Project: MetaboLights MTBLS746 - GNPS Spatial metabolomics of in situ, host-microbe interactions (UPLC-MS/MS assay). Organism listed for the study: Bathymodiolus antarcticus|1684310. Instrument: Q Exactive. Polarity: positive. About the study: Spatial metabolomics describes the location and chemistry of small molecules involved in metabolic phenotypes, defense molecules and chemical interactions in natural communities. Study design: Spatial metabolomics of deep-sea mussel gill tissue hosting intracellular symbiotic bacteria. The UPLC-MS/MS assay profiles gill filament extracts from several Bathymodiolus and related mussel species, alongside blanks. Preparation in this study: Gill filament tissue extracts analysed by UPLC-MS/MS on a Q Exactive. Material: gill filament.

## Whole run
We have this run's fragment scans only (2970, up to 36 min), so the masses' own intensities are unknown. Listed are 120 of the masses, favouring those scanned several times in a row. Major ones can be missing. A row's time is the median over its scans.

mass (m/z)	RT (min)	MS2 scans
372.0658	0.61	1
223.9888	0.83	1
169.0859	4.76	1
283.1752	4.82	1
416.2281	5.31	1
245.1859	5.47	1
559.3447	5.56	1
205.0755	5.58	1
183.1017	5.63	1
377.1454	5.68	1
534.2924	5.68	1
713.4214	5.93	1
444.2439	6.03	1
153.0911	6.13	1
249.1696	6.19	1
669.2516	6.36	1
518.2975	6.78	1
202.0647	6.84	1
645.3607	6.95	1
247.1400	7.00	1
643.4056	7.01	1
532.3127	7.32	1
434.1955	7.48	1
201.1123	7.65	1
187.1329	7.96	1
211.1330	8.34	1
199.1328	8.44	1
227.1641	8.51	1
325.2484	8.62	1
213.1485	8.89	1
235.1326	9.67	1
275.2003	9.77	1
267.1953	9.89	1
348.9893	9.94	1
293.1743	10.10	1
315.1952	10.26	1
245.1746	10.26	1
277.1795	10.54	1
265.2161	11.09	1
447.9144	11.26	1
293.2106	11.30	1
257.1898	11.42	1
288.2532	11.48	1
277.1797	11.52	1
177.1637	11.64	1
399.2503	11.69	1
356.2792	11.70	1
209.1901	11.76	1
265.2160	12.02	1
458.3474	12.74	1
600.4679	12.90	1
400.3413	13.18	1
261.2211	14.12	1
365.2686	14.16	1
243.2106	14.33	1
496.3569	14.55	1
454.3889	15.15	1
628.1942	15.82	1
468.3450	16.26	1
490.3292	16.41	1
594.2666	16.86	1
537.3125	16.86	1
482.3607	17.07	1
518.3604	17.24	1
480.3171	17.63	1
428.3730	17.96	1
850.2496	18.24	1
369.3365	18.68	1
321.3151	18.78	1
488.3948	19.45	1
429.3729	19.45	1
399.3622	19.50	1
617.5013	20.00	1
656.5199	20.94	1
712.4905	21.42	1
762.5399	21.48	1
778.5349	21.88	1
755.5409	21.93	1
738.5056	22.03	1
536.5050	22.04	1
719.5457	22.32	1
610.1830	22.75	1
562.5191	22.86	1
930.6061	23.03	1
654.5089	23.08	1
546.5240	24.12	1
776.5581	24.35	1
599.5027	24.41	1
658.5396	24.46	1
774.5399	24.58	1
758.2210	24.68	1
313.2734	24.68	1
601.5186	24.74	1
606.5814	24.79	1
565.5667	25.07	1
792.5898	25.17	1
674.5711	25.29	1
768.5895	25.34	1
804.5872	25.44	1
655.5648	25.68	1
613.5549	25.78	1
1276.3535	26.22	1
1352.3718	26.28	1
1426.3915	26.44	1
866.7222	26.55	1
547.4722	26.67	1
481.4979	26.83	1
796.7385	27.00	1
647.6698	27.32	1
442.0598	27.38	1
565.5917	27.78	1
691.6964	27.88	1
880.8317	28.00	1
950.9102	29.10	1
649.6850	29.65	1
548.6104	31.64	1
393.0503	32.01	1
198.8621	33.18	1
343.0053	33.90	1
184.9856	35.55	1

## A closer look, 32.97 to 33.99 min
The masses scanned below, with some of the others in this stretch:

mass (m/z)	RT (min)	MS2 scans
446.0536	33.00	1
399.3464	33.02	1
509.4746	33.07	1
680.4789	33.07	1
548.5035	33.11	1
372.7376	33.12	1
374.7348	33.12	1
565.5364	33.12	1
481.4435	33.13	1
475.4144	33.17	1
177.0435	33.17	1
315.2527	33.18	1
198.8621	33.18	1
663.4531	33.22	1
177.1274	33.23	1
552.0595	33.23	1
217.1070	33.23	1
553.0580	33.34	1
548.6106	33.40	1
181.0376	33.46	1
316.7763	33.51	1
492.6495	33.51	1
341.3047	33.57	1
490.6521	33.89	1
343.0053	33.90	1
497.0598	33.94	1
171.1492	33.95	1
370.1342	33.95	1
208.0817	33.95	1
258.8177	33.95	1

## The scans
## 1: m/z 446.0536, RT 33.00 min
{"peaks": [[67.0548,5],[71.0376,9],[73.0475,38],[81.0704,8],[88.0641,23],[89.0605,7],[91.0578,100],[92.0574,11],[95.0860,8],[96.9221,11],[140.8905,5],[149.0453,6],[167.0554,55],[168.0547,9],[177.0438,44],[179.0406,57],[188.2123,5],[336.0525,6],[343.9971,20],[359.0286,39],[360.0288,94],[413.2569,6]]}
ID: Fragments with one fitting formula: 149.0453 C5H9O5+, 95.0860 C7H11+, 81.0704 C6H9+, 67.0548 C5H7+.

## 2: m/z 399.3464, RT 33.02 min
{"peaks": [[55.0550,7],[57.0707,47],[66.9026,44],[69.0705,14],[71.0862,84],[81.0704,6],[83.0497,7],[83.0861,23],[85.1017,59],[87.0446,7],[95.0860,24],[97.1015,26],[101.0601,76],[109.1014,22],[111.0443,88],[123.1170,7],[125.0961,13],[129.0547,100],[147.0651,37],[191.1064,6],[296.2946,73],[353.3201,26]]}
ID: Ion C24H47O4+, likely [M+H]+ of C24H46O4; structure open. Class: Fatty Acyls.
Ranked candidates for C24H46O4 [M+H]+: bis(7-methyloctyl) hexanedioate, CC(C)CCCCCCOC(=O)CCCCC(=O)OCCCCCCC(C)C 16% | dinonyl hexanedioate, CCCCCCCCCOC(=O)CCCCC(=O)OCCCCCCCCC 3% | none of these 81%

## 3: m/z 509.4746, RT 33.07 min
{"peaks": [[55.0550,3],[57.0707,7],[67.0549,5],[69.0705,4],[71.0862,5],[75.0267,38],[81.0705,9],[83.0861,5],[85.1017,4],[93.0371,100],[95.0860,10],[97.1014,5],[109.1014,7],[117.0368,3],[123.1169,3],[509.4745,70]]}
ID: Fragments with one fitting formula: 109.1014 C8H13+, 95.0860 C7H11+, 81.0705 C6H9+, 71.0862 C5H11+, 67.0549 C5H7+. Formula candidates: C33H65OS+ 0.45.

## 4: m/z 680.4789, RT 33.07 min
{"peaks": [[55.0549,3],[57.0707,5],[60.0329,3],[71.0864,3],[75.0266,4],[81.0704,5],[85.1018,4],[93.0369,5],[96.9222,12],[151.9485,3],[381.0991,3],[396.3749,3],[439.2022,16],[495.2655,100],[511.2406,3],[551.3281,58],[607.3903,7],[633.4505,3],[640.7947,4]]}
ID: Ion formula probably C42H67NO4P+. This spectrum alone may not be enough to confirm it.

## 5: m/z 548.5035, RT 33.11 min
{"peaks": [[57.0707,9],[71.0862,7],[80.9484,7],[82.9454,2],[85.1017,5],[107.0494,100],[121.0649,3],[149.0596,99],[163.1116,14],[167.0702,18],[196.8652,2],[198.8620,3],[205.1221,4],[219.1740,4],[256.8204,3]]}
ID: Likely Irganox 1076, CCCCCCCCCCCCCCCCCCOC(=O)CCc1cc(C(C)(C)C)c(O)c(C(C)(C)C)c1 or a close isomer (C35H62O3, [M+NH4]+).

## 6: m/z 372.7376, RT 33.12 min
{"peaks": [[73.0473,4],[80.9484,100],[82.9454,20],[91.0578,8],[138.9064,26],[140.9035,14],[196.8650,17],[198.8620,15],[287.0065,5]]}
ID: Reads as inorganic or metal-containing ion.

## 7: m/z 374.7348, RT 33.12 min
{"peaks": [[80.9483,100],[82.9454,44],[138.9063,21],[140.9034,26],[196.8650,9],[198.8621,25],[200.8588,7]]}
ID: Reads as inorganic or metal-containing ion.

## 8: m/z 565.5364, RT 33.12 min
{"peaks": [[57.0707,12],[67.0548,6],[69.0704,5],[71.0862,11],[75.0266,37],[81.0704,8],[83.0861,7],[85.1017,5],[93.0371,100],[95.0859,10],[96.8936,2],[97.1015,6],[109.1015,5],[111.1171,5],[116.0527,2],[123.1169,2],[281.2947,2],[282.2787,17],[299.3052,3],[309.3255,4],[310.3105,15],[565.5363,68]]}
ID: Fragments with one fitting formula: 97.1015 C7H13+, 95.0859 C7H11+, 83.0861 C6H11+, 81.0704 C6H9+, 71.0862 C5H11+. Formula candidates: C37H73OS+ 0.24.

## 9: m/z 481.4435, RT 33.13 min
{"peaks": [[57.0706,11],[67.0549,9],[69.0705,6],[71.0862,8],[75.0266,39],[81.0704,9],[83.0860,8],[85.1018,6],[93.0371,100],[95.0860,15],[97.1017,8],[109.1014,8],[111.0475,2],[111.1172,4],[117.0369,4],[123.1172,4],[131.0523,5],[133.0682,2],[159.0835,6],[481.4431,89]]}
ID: Fragments with one fitting formula: 97.1017 C7H13+, 95.0860 C7H11+, 81.0704 C6H9+, 71.0862 C5H11+, 67.0549 C5H7+. Formula candidates: C31H61OS+ 0.53. Top candidate: [M+H]+ of C31H60OS.

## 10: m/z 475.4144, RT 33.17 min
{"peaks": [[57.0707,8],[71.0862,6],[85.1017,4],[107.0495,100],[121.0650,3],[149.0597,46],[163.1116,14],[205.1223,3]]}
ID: Likely octadecyl 3-(3-tert-butyl-4-hydroxyphenyl)propanoate, CCCCCCCCCCCCCCCCCCOC(=O)CCc1ccc(O)c(C(C)(C)C)c1 or a close isomer (C31H54O3, [M+H]+). Class: Fatty Acyls.

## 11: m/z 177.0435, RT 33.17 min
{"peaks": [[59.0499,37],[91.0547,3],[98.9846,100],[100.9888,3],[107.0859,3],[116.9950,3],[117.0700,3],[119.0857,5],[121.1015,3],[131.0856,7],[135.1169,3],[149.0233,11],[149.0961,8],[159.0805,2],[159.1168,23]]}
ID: Fragments with one fitting formula: 149.0233 C8H5O3+.

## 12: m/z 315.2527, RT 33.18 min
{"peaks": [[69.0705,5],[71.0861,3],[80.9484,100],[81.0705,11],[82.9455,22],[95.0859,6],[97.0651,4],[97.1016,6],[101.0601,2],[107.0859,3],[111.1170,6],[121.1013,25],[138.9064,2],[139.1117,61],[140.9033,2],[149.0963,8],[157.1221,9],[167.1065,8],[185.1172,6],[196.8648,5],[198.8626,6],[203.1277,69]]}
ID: Ion C18H35O4+, likely [M+H]+ of C18H34O4; structure open.
Ranked candidates for C18H34O4 [M+H]+: Dibutyl sebacate, CCCCOC(=O)CCCCCCCCC(=O)OCCCC 28% | bis(2-methylpropyl) decanedioate, CC(C)COC(=O)CCCCCCCCC(=O)OCC(C)C 6% | 1-O-butyl 10-O-(2-methylpropyl) decanedioate, CCCCOC(=O)CCCCCCCCC(=O)OCC(C)C 3% | none of these 63%

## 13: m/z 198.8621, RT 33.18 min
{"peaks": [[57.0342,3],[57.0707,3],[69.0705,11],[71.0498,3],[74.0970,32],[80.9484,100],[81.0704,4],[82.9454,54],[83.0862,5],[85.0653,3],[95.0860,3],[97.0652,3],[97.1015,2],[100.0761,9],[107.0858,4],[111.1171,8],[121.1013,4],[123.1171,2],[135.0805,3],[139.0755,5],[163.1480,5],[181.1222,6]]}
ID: No annotation.

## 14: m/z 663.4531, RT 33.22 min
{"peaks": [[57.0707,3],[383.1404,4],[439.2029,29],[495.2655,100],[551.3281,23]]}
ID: [M+H]+ of C42H63O4P, probably Tris(2,4-di-tert-butylphenyl)phosphate, CC(C)(C)c1ccc(OP(=O)(Oc2ccc(C(C)(C)C)cc2C(C)(C)C)Oc2ccc(C(C)(C)C)cc2C(C)(C)C)c(C(C)(C)C)c1.

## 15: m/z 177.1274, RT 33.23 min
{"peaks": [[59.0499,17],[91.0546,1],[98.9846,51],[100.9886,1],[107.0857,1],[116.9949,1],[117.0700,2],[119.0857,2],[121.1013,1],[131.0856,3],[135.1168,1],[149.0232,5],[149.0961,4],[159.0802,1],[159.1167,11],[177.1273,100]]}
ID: Precursor loses H2O to 159.1167. The ion is C12H17O+.

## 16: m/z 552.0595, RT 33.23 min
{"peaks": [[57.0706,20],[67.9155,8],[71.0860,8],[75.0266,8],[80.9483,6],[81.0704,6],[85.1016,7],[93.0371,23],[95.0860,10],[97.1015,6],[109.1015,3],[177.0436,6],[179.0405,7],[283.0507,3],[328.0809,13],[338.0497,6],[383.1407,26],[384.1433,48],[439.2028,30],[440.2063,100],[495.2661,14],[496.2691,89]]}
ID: Fragments with one fitting formula: 97.1015 C7H13+, 95.0860 C7H11+, 85.1016 C6H13+, 81.0704 C6H9+, 71.0860 C5H11+.

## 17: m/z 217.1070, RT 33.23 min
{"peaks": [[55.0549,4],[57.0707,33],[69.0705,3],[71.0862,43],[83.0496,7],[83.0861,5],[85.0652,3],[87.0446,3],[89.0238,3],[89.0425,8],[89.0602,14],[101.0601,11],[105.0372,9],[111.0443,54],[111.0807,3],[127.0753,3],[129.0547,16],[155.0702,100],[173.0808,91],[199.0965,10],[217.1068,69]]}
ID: Precursor loses H2O to 199.0965. [M+H]+ of C10H16O5; a weak lead is Lactone G (AA-DEG), O=C1CCCCC(=O)OCCOCCO1 or something close to it.
Ranked candidates for C10H16O5 [M+H]+: Lactone G (AA-DEG), O=C1CCCCC(=O)OCCOCCO1 30% | none of these 70%

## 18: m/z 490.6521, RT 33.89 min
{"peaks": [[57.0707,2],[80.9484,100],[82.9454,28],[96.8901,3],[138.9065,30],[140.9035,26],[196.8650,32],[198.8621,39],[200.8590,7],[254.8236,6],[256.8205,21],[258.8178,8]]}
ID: Reads as inorganic or metal-containing ion.

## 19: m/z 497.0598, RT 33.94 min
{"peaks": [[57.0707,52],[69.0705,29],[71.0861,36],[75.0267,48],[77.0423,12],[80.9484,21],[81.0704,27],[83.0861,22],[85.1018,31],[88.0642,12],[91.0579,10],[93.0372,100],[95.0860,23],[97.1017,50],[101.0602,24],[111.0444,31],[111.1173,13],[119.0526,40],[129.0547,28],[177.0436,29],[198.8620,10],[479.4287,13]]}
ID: Fragments with one fitting formula: 111.0444 C6H7O2+, 97.1017 C7H13+, 85.1018 C6H13+, 71.0861 C5H11+, 69.0705 C5H9+.

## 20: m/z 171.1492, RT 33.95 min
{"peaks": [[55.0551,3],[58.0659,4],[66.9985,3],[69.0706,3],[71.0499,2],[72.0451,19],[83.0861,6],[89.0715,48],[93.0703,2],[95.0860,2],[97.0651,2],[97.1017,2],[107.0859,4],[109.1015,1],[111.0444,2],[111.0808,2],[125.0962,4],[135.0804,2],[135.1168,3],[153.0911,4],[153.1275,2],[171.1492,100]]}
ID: [M+H]+ of C9H18N2O; a weak lead is 3-Cyclohexyl-1,1-dimethylurea, CN(C)C(=O)NC1CCCCC1 or something close to it.
Ranked candidates for C9H18N2O [M+H]+: 3-Cyclohexyl-1,1-dimethylurea, CN(C)C(=O)NC1CCCCC1 31% | none of these 69%

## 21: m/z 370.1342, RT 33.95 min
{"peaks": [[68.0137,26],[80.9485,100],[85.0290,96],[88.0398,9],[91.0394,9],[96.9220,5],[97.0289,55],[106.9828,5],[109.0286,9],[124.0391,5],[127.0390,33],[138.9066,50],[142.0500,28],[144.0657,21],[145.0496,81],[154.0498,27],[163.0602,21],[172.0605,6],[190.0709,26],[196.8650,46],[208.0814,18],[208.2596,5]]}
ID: Precursor loses C6H10O5 to 208.0814, C6H12O6 to 190.0709. Ion formula probably C13H24NO11+.

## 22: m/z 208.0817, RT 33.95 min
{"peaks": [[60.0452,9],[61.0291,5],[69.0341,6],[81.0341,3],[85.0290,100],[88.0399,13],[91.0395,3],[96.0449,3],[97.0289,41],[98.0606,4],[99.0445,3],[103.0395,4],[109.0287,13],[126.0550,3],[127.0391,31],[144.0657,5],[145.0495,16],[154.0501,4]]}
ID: Ion C7H14NO6+, likely [M+H]+ of C7H13NO6; structure open.
Ranked candidates for C7H13NO6 [M+H]+: O=CNC1OC(CO)C(O)C(O)C1O 15% | none of these 85%

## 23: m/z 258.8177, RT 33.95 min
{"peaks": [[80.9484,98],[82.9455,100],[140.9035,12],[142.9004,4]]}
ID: Reads as inorganic or metal-containing ion.

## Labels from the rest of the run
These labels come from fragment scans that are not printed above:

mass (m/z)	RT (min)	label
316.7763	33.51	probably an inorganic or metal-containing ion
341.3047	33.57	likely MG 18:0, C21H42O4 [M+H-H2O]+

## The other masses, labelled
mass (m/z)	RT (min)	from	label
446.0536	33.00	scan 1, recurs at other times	not assigned (perhaps background, or a peak's tail)
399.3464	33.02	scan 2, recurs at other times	probably C24H46O4 [M+H]+ (perhaps background, or a peak's tail)
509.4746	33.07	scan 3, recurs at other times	not assigned (perhaps background, or a peak's tail)
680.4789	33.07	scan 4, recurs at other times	tentatively C42H67NO4P+ (perhaps background, or a peak's tail)
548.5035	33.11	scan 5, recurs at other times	likely Irganox 1076 or an isomer, C35H62O3 [M+NH4]+, usually a lab contaminant (perhaps background, or a peak's tail)
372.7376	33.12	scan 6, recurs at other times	probably an inorganic or metal-containing ion (perhaps background, or a peak's tail)
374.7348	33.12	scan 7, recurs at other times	probably an inorganic or metal-containing ion (perhaps background, or a peak's tail)
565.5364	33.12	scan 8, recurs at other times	not assigned (perhaps background, or a peak's tail)
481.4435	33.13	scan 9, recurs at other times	not assigned (perhaps background, or a peak's tail)
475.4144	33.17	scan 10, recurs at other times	likely octadecyl 3-(3-tert-butyl-4-hydroxyphenyl)propanoate or an isomer, C31H54O3 [M+H]+, usually a lab contaminant (perhaps background, or a peak's tail)
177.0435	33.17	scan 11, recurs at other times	not assigned (perhaps background, or a peak's tail)
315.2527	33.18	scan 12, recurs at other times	probably C18H34O4 [M+H]+ (perhaps background, or a peak's tail)
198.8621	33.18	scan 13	not assigned
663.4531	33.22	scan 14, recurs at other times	likely Tris(2,4-di-tert-butylphenyl)phosphate, C42H63O4P [M+H]+, usually a lab contaminant (perhaps background, or a peak's tail)
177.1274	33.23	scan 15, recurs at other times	probably C12H17O+ (perhaps background, or a peak's tail)
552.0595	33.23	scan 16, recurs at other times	not assigned (perhaps background, or a peak's tail)
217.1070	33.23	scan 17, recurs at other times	tentatively Lactone G (AA-DEG) or an isomer, C10H16O5 [M+H]+, usually a lab contaminant (perhaps background, or a peak's tail)
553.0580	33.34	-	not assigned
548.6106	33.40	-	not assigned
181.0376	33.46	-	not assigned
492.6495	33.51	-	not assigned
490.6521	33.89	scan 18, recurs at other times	probably an inorganic or metal-containing ion (perhaps background, or a peak's tail)
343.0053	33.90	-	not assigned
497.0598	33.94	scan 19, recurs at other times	not assigned (perhaps background, or a peak's tail)
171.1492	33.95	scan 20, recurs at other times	tentatively 3-Cyclohexyl-1,1-dimethylurea or an isomer, C9H18N2O [M+H]+ (perhaps background, or a peak's tail)
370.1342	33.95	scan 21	tentatively C13H24NO11+
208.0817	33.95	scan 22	probably C7H13NO6 [M+H]+
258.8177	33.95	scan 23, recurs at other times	probably an inorganic or metal-containing ion (perhaps background, or a peak's tail)